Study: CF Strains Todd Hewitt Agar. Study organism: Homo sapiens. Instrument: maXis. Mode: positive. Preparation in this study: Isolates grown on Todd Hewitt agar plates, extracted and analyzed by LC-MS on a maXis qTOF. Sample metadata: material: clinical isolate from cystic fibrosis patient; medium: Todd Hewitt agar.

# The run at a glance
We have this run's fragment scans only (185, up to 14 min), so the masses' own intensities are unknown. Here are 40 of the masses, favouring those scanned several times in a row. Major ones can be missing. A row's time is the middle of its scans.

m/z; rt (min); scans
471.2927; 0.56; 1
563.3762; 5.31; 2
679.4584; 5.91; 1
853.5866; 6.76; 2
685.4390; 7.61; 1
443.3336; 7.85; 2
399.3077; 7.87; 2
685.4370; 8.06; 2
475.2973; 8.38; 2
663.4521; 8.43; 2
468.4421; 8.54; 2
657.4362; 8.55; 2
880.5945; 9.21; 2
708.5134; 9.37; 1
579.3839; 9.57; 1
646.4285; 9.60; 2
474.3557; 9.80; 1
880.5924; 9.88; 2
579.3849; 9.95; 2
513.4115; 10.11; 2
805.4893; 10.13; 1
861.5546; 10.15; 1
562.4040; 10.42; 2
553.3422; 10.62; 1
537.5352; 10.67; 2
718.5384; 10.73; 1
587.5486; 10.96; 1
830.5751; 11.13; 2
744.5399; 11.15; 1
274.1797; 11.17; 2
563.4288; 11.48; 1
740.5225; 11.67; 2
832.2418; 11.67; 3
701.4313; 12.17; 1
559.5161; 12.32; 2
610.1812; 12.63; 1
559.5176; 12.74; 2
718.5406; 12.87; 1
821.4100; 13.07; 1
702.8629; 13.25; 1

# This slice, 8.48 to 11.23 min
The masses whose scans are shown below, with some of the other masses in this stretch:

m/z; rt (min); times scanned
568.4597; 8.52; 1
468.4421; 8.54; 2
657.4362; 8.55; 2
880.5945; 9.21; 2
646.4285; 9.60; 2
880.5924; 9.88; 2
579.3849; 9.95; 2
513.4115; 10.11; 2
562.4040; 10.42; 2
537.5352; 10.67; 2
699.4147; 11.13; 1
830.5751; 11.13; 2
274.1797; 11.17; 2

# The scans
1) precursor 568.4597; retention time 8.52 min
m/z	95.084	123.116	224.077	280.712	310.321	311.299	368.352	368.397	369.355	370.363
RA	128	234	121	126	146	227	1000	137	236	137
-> Best ion formula, uncertain: C33H62NO6+. This scan alone may not settle the call.

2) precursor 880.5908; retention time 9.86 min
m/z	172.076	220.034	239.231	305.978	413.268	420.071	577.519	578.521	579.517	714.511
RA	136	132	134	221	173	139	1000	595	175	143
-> Best ion formula, uncertain: C45H87NO13P+. Confidence 0.84. Class: Glycerophospholipids.
Annotated peaks:
172.076 C11H10NO+
577.519 C37H69O4+
578.521 C33H73NO4P+
714.511 C39H72NO10+

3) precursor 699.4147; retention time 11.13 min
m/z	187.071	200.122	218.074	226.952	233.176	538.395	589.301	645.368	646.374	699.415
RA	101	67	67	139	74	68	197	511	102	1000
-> No confident match or formula.

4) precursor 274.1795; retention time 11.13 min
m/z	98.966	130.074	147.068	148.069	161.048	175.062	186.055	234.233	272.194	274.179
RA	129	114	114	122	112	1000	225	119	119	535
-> Likely formula C17H23NO2 ([M+H]+, ion C17H24NO2+). Confidence 0.86.
Chance of each structure for C17H23NO2 [M+H]+:
3-hydroxy-2-octyl-1H-quinolin-4-one, CCCCCCCCc1nc2ccccc2c(O)c1O (in silico): 8%
1-hydroxy-2-octylquinolin-4-one, CCCCCCCCc1cc(=O)c2ccccc2n1O: 7%
something else: 85%

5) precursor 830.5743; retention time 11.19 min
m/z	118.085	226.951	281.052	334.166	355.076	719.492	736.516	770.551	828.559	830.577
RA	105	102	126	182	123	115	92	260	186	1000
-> Losses from the precursor: C2H4O2 to 770.551. Low-mass fragments fit 118.085 C5H12NO2+.

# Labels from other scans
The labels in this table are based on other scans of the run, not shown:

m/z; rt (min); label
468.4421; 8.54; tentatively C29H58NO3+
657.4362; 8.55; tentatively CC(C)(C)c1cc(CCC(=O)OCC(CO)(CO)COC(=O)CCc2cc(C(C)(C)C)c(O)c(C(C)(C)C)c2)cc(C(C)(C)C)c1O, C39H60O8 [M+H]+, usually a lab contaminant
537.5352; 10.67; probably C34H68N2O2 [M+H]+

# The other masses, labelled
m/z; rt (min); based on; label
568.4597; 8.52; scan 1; tentatively C33H62NO6+
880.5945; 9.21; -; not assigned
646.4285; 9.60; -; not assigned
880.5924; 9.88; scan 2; tentatively C45H87NO13P+
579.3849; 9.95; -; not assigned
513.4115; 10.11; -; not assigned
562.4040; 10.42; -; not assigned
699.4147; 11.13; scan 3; not assigned
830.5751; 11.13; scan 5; not assigned
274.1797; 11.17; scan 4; probably C17H23NO2 [M+H]+